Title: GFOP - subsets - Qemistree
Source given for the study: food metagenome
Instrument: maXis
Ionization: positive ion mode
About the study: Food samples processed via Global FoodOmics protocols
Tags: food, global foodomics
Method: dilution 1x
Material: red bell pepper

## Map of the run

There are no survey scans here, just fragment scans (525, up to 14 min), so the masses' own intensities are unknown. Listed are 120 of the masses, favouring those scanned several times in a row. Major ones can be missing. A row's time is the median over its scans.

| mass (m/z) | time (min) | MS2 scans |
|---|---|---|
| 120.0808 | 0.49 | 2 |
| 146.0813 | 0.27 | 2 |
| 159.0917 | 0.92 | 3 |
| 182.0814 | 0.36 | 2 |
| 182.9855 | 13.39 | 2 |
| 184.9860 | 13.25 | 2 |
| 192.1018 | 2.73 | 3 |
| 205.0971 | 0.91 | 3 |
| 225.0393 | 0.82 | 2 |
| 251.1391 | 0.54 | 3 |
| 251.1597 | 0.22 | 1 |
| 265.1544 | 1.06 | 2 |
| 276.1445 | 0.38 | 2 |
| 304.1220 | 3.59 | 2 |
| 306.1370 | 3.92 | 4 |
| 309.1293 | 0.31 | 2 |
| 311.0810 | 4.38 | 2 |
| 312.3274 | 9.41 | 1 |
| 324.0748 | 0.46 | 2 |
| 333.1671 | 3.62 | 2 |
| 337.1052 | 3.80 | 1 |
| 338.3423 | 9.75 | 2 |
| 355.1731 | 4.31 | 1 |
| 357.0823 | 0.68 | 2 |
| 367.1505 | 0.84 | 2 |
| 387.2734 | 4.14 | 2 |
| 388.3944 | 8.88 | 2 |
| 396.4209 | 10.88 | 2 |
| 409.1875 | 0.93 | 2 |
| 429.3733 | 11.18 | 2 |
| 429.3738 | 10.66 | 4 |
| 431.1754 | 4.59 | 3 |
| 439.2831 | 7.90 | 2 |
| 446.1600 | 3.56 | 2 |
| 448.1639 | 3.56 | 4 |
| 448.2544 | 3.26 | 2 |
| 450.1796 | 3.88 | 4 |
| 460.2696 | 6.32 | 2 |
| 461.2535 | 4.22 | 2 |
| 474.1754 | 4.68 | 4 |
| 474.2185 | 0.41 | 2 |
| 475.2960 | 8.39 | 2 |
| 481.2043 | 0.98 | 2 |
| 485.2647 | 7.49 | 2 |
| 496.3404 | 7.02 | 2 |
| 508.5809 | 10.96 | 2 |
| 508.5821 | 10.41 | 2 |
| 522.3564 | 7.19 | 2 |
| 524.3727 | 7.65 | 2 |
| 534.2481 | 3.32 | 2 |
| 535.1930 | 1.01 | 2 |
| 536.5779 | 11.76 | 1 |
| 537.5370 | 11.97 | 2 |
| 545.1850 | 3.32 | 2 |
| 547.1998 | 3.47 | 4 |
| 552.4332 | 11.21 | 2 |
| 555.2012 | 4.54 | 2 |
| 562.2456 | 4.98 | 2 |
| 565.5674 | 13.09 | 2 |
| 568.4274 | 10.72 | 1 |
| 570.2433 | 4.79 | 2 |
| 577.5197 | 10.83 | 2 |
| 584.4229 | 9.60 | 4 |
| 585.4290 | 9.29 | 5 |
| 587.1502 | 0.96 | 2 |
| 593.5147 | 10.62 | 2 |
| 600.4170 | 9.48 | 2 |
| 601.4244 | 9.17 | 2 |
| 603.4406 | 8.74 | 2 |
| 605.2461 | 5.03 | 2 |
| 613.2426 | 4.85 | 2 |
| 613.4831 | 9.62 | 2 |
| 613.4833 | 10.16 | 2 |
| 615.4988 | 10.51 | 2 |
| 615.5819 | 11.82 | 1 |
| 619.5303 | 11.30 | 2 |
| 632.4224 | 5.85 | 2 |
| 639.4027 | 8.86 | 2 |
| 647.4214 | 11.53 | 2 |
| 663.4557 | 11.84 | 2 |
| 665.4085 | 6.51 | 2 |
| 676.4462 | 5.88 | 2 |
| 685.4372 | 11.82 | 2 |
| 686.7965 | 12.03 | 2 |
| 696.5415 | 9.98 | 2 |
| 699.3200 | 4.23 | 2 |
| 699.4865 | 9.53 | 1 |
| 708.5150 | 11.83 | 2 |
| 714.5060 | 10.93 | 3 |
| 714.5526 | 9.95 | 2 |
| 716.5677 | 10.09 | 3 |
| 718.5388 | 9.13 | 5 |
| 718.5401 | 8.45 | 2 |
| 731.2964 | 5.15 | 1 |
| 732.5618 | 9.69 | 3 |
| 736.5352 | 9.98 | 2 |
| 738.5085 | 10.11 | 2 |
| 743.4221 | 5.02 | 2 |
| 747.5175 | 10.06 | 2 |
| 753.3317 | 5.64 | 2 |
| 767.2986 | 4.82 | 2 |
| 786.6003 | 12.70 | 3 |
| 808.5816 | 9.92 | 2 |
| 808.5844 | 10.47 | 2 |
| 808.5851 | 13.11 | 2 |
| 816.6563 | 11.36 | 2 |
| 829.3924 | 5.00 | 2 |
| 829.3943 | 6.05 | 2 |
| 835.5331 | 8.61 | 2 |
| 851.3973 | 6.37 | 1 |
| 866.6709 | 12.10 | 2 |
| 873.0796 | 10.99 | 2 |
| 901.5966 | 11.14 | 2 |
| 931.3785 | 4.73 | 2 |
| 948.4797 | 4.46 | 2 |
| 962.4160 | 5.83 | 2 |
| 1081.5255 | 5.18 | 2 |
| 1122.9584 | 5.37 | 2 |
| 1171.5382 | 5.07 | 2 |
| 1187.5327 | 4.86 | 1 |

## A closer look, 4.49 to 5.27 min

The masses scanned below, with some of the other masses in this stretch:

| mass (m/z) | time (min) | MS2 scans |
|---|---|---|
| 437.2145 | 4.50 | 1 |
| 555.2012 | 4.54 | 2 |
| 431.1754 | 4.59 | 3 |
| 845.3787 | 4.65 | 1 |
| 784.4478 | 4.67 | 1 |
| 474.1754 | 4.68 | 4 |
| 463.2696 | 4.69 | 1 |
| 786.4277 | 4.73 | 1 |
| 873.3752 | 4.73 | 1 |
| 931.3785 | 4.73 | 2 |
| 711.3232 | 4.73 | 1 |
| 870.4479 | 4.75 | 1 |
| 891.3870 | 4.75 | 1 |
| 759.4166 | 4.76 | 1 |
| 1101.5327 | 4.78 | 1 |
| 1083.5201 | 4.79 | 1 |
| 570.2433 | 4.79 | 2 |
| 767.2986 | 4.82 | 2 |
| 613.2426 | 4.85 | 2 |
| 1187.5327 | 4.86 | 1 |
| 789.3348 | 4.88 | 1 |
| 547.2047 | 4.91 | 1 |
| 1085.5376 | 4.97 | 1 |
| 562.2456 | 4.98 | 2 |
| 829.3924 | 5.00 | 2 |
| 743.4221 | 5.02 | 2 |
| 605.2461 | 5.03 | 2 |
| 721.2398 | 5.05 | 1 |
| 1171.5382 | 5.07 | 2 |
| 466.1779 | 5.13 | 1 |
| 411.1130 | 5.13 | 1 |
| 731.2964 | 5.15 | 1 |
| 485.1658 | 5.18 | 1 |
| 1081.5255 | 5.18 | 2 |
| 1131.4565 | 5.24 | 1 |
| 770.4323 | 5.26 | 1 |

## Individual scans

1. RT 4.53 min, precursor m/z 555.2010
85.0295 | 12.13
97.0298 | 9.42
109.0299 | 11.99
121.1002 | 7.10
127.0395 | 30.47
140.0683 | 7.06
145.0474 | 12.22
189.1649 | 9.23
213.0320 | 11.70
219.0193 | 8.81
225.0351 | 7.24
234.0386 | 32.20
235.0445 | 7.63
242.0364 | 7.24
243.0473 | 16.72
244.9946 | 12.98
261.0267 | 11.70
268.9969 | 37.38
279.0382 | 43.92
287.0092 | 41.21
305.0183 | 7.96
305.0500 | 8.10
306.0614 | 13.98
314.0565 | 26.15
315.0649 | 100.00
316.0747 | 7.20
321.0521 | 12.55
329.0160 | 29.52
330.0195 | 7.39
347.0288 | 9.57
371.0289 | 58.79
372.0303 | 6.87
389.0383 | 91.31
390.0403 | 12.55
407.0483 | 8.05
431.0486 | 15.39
Fragments with one fitting formula: 127.0395 C6H7O3+. Formula: undetermined. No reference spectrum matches.

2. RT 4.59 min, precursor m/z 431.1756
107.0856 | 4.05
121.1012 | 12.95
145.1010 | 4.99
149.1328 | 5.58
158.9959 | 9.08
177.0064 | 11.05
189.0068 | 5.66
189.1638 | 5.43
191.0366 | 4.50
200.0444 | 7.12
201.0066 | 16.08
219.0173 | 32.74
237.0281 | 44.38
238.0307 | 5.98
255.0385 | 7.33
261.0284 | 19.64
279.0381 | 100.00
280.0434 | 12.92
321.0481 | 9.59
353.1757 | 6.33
Fragments with one fitting formula: 149.1328 C11H17+, 121.1012 C9H13+. Formula: undetermined. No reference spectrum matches.

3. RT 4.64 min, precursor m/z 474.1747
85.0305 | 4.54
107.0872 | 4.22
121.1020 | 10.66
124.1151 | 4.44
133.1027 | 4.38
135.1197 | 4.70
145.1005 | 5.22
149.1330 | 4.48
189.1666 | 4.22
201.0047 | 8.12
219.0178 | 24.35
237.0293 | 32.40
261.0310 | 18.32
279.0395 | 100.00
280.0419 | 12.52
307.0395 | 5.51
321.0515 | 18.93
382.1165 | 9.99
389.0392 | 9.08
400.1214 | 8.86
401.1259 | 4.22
Fragments with one fitting formula: 145.1005 C11H13+, 121.1020 C9H13+. Formula: undetermined. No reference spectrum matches.

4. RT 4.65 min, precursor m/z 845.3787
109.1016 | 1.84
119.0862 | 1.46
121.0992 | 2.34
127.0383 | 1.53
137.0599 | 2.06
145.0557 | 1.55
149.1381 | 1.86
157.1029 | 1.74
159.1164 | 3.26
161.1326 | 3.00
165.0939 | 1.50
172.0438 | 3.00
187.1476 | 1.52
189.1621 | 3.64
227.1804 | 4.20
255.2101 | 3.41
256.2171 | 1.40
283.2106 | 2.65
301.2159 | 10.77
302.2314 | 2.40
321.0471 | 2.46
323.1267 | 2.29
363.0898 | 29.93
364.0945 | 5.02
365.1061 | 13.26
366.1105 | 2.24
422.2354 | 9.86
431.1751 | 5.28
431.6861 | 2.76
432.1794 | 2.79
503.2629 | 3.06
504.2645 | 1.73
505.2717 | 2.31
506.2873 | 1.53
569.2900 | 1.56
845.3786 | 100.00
Best ion formula, uncertain: C38H62NaO19+. (p = 0.86).
Fragment ions: 109.1016 C8H13+ | 119.0862 C9H11+ | 127.0383 C6H7O3+ | 137.0599 C8H9O2+ | 159.1164 C12H15+ | 161.1326 C12H17+ | 187.1476 C14H19+ | 227.1804 C17H23+ | 255.2101 C19H27+ | 301.2159 C20H29O2+ | 321.0471 C11H13O11+ | 363.0898 C12H20NaO11+ | 365.1061 C12H22NaO11+ | 431.1751 C16H31O13+ | 845.3786 C38H62NaO19+ precursor

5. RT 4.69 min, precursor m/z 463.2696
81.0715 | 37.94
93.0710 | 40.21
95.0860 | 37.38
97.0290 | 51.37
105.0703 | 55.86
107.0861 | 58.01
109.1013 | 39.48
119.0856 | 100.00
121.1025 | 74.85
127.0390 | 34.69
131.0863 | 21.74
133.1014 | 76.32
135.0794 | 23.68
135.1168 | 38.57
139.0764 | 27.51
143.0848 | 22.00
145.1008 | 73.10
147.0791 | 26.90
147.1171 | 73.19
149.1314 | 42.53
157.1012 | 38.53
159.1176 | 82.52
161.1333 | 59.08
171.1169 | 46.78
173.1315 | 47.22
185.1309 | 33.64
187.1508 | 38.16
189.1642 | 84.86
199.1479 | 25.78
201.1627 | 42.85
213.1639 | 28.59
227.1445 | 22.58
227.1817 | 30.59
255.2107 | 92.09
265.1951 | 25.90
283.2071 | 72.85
Best ion formula, uncertain: C26H39O7+. (p = 0.50).
Fragment ions: 95.0860 C7H11+ | 97.0290 C5H5O2+ | 105.0703 C8H9+ | 107.0861 C8H11+ | 109.1013 C8H13+ | 119.0856 C9H11+ | 127.0390 C6H7O3+ | 131.0863 C10H11+ | 133.1014 C10H13+ | 135.1168 C10H15+ | 139.0764 C8H11O2+ | 143.0848 C11H11+ | 145.1008 C11H13+ | 147.1171 C11H15+ | 157.1012 C12H13+ | 159.1176 C12H15+ | 161.1333 C12H17+ | 171.1169 C13H15+ | 189.1642 C14H21+ | 199.1479 C15H19+ | 213.1639 C16H21+ | 255.2107 C19H27+ | 265.1951 C20H25+ | 283.2071 C20H27O+

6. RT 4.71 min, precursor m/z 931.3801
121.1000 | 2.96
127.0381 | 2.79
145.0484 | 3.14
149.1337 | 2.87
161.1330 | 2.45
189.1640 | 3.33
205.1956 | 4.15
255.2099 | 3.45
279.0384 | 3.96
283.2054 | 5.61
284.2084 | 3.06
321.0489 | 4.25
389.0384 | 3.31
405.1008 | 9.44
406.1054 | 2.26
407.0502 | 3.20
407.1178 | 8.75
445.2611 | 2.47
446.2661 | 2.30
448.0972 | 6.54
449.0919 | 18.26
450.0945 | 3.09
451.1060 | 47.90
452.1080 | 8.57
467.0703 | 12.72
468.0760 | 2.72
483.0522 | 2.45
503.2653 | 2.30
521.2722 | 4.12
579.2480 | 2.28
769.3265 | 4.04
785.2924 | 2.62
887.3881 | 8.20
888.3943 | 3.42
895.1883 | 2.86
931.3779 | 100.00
Best ion formula, uncertain: C41H64NaO22+. (p = 0.69).
Fragment ions: 127.0381 C6H7O3+ | 161.1330 C12H17+ | 189.1640 C14H21+ | 205.1956 C15H25+ | 255.2099 C19H27+ | 283.2054 C20H27O+ | 405.1008 C14H22NaO12+ | 448.0972 C19H21NaO11+• | 451.1060 C15H24NaO14+ | 503.2653 C28H39O8+ | 521.2722 C26H42NaO9+ | 579.2480 C22H43O17+ | 769.3265 C35H54NaO17+ | 887.3881 C40H64NaO20+ (loss of CO2) | 931.3779 C41H64NaO22+ precursor

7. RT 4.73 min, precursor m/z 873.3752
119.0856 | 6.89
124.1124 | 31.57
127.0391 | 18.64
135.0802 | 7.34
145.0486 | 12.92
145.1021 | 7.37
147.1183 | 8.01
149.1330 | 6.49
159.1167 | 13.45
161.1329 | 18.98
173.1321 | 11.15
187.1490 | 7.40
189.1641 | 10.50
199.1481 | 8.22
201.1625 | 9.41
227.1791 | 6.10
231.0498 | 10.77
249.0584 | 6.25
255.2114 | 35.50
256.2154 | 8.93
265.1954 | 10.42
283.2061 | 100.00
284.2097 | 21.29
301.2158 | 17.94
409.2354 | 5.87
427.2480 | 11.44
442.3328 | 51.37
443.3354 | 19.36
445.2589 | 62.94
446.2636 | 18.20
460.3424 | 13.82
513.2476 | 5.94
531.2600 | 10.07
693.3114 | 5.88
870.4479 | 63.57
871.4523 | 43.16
Best ion formula, uncertain: C41H61O20+. (p = 0.54).
Fragment ions: 119.0856 C9H11+ | 127.0391 C6H7O3+ | 135.0802 C9H11O+ | 145.1021 C11H13+ | 149.1330 C11H17+ | 159.1167 C12H15+ | 161.1329 C12H17+ | 173.1321 C13H17+ | 187.1490 C14H19+ | 189.1641 C14H21+ | 199.1481 C15H19+ | 227.1791 C17H23+ | 231.0498 C9H11O7+ | 255.2114 C19H27+ | 265.1954 C20H25+ | 283.2061 C20H27O+ | 301.2158 C20H29O2+ | 427.2480 C26H35O5+ | 445.2589 C26H37O6+ | 513.2476 C29H37O8+ | 531.2600 C29H39O9+ | 693.3114 C35H49O14+

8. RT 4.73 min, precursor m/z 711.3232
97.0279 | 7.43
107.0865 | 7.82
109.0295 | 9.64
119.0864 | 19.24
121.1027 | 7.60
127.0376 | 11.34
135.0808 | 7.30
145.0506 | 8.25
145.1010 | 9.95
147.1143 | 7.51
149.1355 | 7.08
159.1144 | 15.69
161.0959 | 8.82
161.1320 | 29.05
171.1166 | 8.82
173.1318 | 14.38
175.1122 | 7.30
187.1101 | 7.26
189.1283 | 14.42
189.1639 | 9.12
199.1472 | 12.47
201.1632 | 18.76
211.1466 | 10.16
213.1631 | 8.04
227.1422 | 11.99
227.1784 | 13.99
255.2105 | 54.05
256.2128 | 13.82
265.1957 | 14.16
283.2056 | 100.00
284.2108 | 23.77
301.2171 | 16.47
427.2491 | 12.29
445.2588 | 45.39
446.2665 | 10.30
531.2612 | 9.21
Best ion formula, uncertain: C35H51O15+. (p = 0.79).
Fragment ions: 97.0279 C5H5O2+ | 107.0865 C8H11+ | 119.0864 C9H11+ | 135.0808 C9H11O+ | 145.0506 C6H9O4+ | 145.1010 C11H13+ | 161.0959 C11H13O+ | 161.1320 C12H17+ | 171.1166 C13H15+ | 173.1318 C13H17+ | 175.1122 C12H15O+ | 189.1283 C13H17O+ | 189.1639 C14H21+ | 201.1632 C15H21+ | 213.1631 C16H21+ | 227.1422 C16H19O+ | 255.2105 C19H27+ | 265.1957 C20H25+ | 283.2056 C20H27O+ | 301.2171 C20H29O2+ | 427.2491 C26H35O5+ | 445.2588 C26H37O6+ | 446.2665 C26H38O6+• | 531.2612 C29H39O9+

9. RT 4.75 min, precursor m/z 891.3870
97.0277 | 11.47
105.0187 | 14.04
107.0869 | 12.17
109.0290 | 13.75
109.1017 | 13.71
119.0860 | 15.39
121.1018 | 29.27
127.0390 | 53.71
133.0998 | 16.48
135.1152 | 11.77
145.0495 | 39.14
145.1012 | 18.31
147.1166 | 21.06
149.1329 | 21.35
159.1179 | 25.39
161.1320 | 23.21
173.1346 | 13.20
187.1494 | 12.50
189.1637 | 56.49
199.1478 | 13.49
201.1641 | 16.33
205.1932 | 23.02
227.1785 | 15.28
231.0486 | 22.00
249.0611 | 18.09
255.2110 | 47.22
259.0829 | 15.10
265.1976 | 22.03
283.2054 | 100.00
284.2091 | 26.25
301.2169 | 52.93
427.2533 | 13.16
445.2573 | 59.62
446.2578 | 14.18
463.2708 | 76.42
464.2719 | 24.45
Tentatively C=C1CC23CCC4C(C)(C(=O)OC5OC(COC(=O)CC(=O)O)C(O)C(O)C5O)CCCC4(C)C2CCC1(OC1OC(CO)C(O)C(O)C1OC1OC(CO)C(O)C(O)C1O)C3 or a related isomer (C41H62O21, [M+H]+). (p = 0.52). Class: Prenol lipids.
Ranked candidates for C41H62O21 [M+H]+: C=C1CC23CCC4C(C)(C(=O)OC5OC(COC(=O)CC(=O)O)C(O)C(O)C5O)CCCC4(C)C2CCC1(OC1OC(CO)C(O)C(O)C1OC1OC(CO)C(O)C(O)C1O)C3: 0.18 | C=C1CC23CCC4C(C)(C(=O)OC5OC(CO)C(O)C(O)C5O)CCCC4(C)C2CCC1(OC1OC(CO)C(O)C(O)C1OC1OC(COC(=O)CC(=O)O)C(O)C(O)C1O)C3: 0.08 | other: 0.74
Fragment ions: 97.0277 C5H5O2+ | 105.0187 C3H5O4+ | 109.0290 C6H5O2+ | 109.1017 C8H13+ | 119.0860 C9H11+ | 121.1018 C9H13+ | 127.0390 C6H7O3+ | 145.0495 C6H9O4+ | 145.1012 C11H13+ | 147.1166 C11H15+ | 149.1329 C11H17+ | 159.1179 C12H15+ | 161.1320 C12H17+ | 189.1637 C14H21+ | 199.1478 C15H19+ | 201.1641 C15H21+ | 227.1785 C17H23+ | 249.0611 C9H13O8+ | 255.2110 C19H27+ | 283.2054 C20H27O+ | 301.2169 C20H29O2+ | 427.2533 C19H39O10+ | 445.2573 C26H37O6+ | 463.2708 C26H39O7+

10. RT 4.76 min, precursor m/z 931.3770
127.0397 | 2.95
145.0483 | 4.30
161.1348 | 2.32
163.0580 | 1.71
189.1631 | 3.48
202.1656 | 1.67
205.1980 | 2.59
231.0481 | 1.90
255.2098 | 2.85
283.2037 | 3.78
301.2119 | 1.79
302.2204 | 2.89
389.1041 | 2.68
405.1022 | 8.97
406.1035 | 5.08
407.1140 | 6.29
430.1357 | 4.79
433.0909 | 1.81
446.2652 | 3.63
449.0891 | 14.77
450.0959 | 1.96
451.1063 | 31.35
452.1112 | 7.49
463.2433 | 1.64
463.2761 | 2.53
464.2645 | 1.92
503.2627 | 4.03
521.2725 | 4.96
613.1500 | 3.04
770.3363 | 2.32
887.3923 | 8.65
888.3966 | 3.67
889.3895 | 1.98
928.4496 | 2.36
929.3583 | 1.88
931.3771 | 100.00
Best ion formula, uncertain: C41H64NaO22+. (p = 0.69).
Fragment ions: 127.0397 C6H7O3+ | 189.1631 C14H21+ | 231.0481 C7H12NaO7+ | 255.2098 C19H27+ | 283.2037 C18H28NaO+ | 407.1140 C23H19O7+ | 430.1357 C33H18O+• | 451.1063 C15H24NaO14+ | 463.2433 C36H31+ | 887.3923 C40H64NaO20+ (loss of CO2) | 931.3771 C41H64NaO22+ precursor

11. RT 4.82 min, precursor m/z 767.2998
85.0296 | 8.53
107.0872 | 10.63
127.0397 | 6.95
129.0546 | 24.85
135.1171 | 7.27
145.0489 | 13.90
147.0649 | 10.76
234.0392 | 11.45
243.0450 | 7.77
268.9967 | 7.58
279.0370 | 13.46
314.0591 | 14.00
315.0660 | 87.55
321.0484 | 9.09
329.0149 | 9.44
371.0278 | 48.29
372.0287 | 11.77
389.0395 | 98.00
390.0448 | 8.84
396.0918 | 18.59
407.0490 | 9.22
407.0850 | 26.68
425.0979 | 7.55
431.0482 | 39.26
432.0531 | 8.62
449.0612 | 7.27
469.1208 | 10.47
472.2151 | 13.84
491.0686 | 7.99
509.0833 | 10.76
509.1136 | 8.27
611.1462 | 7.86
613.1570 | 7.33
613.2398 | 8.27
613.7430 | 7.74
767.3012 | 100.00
Fragments with one fitting formula: 135.1171 C10H15+, 129.0546 C6H9O3+, 127.0397 C6H7O3+. Formula: undetermined. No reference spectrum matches.

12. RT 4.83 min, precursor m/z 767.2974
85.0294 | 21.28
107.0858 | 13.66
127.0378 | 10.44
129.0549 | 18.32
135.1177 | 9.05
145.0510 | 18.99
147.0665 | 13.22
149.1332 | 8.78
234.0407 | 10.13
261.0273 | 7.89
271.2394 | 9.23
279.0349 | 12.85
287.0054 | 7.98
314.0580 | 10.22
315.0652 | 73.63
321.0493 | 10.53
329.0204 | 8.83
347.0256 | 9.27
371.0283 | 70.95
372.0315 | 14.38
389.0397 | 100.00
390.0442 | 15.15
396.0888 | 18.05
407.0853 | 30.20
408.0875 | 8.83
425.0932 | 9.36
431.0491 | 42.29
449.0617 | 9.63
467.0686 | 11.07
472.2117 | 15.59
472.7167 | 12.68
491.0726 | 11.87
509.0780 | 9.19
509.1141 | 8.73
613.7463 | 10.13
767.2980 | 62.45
Fragments with one fitting formula: 149.1332 C11H17+, 145.0510 C7H5N4+, 135.1177 C10H15+, 129.0549 C6H9O3+, 107.0858 C8H11+. Formula: undetermined. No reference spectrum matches.

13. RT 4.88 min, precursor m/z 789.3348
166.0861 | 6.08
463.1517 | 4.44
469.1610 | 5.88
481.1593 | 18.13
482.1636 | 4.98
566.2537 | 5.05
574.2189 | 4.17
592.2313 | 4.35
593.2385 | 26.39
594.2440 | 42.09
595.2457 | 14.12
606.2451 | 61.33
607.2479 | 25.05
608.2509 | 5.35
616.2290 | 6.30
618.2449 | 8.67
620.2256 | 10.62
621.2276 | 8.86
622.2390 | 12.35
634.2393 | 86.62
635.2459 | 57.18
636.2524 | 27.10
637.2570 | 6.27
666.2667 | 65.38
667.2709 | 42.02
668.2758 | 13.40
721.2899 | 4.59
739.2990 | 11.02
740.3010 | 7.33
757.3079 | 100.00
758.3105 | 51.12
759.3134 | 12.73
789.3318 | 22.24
Best ion formula, uncertain: C41H49N4O12+. (p = 0.68).
Fragment ions: 166.0861 C9H12NO2+ | 463.1517 C25H23N2O7+ | 469.1610 C24H25N2O8+ | 566.2537 C35H36NO6+ | 574.2189 C31H32N3O8+ | 594.2440 C31H36N3O9+ | 606.2451 C32H36N3O9+ | 616.2290 C33H34N3O9+ | 618.2449 C33H36N3O9+ | 620.2256 C32H34N3O10+ | 622.2390 C32H36N3O10+ | 634.2393 C33H36N3O10+ | 635.2459 C33H37N3O10+• | 666.2667 C34H40N3O11+ | 667.2709 C34H41N3O11+• | 721.2899 C40H41N4O9+ | 739.2990 C40H43N4O10+ | 757.3079 C40H45N4O11+ (loss of CH4O) | 789.3318 C41H49N4O12+ precursor

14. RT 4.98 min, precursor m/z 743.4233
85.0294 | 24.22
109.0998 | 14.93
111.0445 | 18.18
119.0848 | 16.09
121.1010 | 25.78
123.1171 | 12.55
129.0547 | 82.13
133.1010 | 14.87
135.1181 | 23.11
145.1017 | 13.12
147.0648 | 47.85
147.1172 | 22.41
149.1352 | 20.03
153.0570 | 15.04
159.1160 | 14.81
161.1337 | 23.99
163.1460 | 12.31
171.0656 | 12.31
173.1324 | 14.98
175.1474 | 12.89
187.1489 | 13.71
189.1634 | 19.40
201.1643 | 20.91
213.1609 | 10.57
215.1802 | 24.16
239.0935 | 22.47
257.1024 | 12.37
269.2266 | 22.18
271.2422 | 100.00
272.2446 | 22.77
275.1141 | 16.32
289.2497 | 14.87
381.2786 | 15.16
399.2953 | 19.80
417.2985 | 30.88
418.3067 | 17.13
Likely formula C38H62O14 ([M+H]+, ion C38H63O14+). (p = 0.77). Class: Prenol lipids.
Fragment ions: 85.0294 C4H5O2+ | 111.0445 C6H7O2+ | 119.0848 C9H11+ | 121.1010 C9H13+ | 123.1171 C9H15+ | 129.0547 C6H9O3+ | 133.1010 C10H13+ | 145.1017 C11H13+ | 147.0648 C6H11O4+ | 147.1172 C11H15+ | 171.0656 C8H11O4+ | 173.1324 C13H17+ | 175.1474 C13H19+ | 187.1489 C14H19+ | 189.1634 C14H21+ | 201.1643 C15H21+ | 215.1802 C16H23+ | 257.1024 C12H17O6+ | 269.2266 C20H29+ | 271.2422 C20H31+ | 275.1141 C12H19O7+ | 381.2786 C26H37O2+ | 417.2985 C26H41O4+ | 418.3067 C26H42O4+•

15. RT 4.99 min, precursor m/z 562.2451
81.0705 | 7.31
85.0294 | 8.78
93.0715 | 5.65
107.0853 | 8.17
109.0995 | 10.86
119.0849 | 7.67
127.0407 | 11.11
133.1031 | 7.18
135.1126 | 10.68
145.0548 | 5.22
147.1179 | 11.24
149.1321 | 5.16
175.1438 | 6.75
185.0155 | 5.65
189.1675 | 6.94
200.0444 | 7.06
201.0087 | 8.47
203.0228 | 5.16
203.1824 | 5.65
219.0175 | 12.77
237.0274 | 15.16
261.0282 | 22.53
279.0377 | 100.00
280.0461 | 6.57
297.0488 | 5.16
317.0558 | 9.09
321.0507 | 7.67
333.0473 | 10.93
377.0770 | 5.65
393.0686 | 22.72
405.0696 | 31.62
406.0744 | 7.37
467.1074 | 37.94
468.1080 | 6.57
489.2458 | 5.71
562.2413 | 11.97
Fragments with one fitting formula: 149.1321 C11H17+, 135.1126 C5H15N2O2+, 119.0849 C9H11+, 107.0853 C8H11+, 81.0705 C6H9+. Formula: undetermined. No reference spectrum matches.

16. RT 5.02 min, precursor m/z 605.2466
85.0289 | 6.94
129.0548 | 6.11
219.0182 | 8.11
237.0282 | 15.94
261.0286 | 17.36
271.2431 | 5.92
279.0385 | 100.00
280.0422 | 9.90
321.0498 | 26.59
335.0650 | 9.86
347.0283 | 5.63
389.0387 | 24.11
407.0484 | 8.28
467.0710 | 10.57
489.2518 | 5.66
Fragments with one fitting formula: 129.0548 C6H9O3+, 85.0289 C4H5O2+. Formula: undetermined. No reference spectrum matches.

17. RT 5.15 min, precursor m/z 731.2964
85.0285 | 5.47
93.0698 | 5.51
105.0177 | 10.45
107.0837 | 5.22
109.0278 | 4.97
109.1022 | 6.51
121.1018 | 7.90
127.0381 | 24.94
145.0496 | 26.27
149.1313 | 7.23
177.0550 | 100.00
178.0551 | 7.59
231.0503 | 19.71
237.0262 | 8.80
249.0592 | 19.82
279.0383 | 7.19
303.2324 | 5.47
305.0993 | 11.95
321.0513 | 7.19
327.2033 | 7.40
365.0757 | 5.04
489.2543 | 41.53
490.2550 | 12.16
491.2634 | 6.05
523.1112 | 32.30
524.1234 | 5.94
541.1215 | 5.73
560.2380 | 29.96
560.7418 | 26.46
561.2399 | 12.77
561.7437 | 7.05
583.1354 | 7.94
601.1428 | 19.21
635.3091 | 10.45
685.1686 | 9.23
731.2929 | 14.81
Fragments with one fitting formula: 121.1018 C9H13+, 105.0177 C3H5O4+, 93.0698 C7H9+, 85.0285 C4H5O2+. Formula: undetermined. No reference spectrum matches.

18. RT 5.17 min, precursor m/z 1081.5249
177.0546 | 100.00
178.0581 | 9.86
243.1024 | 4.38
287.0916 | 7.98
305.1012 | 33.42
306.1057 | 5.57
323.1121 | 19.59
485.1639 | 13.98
Best ion formula, uncertain: C52H82NaO22+. This ion alone may not settle the call. (p = 0.51).
Fragment ions: 177.0546 C10H9O3+ | 243.1024 C15H15O3+ | 287.0916 C16H15O5+ | 323.1121 C16H19O7+

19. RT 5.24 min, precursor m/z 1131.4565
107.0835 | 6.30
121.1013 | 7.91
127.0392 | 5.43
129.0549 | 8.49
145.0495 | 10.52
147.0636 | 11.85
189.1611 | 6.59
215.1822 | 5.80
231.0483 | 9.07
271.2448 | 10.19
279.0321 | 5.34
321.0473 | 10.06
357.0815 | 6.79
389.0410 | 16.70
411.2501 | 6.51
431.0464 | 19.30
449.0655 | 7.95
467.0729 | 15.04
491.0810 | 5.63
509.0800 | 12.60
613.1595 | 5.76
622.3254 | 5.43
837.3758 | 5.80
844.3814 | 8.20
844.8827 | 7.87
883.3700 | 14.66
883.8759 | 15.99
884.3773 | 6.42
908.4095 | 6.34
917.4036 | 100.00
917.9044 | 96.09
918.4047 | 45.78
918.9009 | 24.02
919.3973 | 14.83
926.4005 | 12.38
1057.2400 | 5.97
Fragments with one fitting formula: 129.0549 C6H9O3+, 127.0392 C6H7O3+, 121.1013 C9H13+. Formula: undetermined. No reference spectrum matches.

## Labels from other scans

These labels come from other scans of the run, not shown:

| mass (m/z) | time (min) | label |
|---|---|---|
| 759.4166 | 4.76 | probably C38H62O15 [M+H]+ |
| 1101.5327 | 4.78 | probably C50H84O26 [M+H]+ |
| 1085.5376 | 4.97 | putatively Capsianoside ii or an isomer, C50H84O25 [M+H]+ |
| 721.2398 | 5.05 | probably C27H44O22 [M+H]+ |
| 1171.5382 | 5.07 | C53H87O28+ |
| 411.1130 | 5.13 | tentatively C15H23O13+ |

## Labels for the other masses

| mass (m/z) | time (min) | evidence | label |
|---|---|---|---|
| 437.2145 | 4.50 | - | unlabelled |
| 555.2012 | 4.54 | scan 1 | unlabelled |
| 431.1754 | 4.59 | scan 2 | unlabelled |
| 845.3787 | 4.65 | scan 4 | tentatively C38H62NaO19+ |
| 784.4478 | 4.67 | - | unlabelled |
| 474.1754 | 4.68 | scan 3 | unlabelled |
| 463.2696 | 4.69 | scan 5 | tentatively C26H39O7+ |
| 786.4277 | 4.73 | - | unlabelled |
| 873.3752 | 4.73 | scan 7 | tentatively C41H61O20+ |
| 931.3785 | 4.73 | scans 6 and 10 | tentatively C41H64NaO22+ |
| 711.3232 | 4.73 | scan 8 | tentatively C35H51O15+ |
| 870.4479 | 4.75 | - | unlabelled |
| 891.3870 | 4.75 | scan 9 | tentatively C=C1CC23CCC4C(C)(C(=O)OC5OC(COC(=O)CC(=O)O)C(O)C(O)C5O)CCCC4(C)C2CCC1(OC1OC(CO)C(O)C(O)C1OC1OC(CO)C(O)C(O)C1O)C3 or an isomer, C41H62O21 [M+H]+ |
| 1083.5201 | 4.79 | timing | probably [M+H-H2O]+ of the molecule that gives 1101.5327 (C50H84O26) |
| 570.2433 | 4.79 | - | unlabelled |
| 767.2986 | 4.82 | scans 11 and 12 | unlabelled |
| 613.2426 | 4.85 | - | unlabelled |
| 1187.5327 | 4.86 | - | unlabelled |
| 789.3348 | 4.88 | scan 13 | tentatively C41H49N4O12+ |
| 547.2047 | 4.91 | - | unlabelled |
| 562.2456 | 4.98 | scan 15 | unlabelled |
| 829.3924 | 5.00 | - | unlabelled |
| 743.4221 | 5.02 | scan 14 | probably C38H62O14 [M+H]+ |
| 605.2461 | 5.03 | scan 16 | unlabelled |
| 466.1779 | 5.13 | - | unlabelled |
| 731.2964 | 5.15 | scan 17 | unlabelled |
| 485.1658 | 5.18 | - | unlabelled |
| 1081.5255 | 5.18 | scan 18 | tentatively C52H82NaO22+ |
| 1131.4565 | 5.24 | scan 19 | unlabelled |
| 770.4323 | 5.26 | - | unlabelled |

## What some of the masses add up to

- At 4.78 min, 2 masses probably come from one molecule, C50H84O26: 1101.5327 [M+H]+ and 1083.5201 [M+H-H2O]+.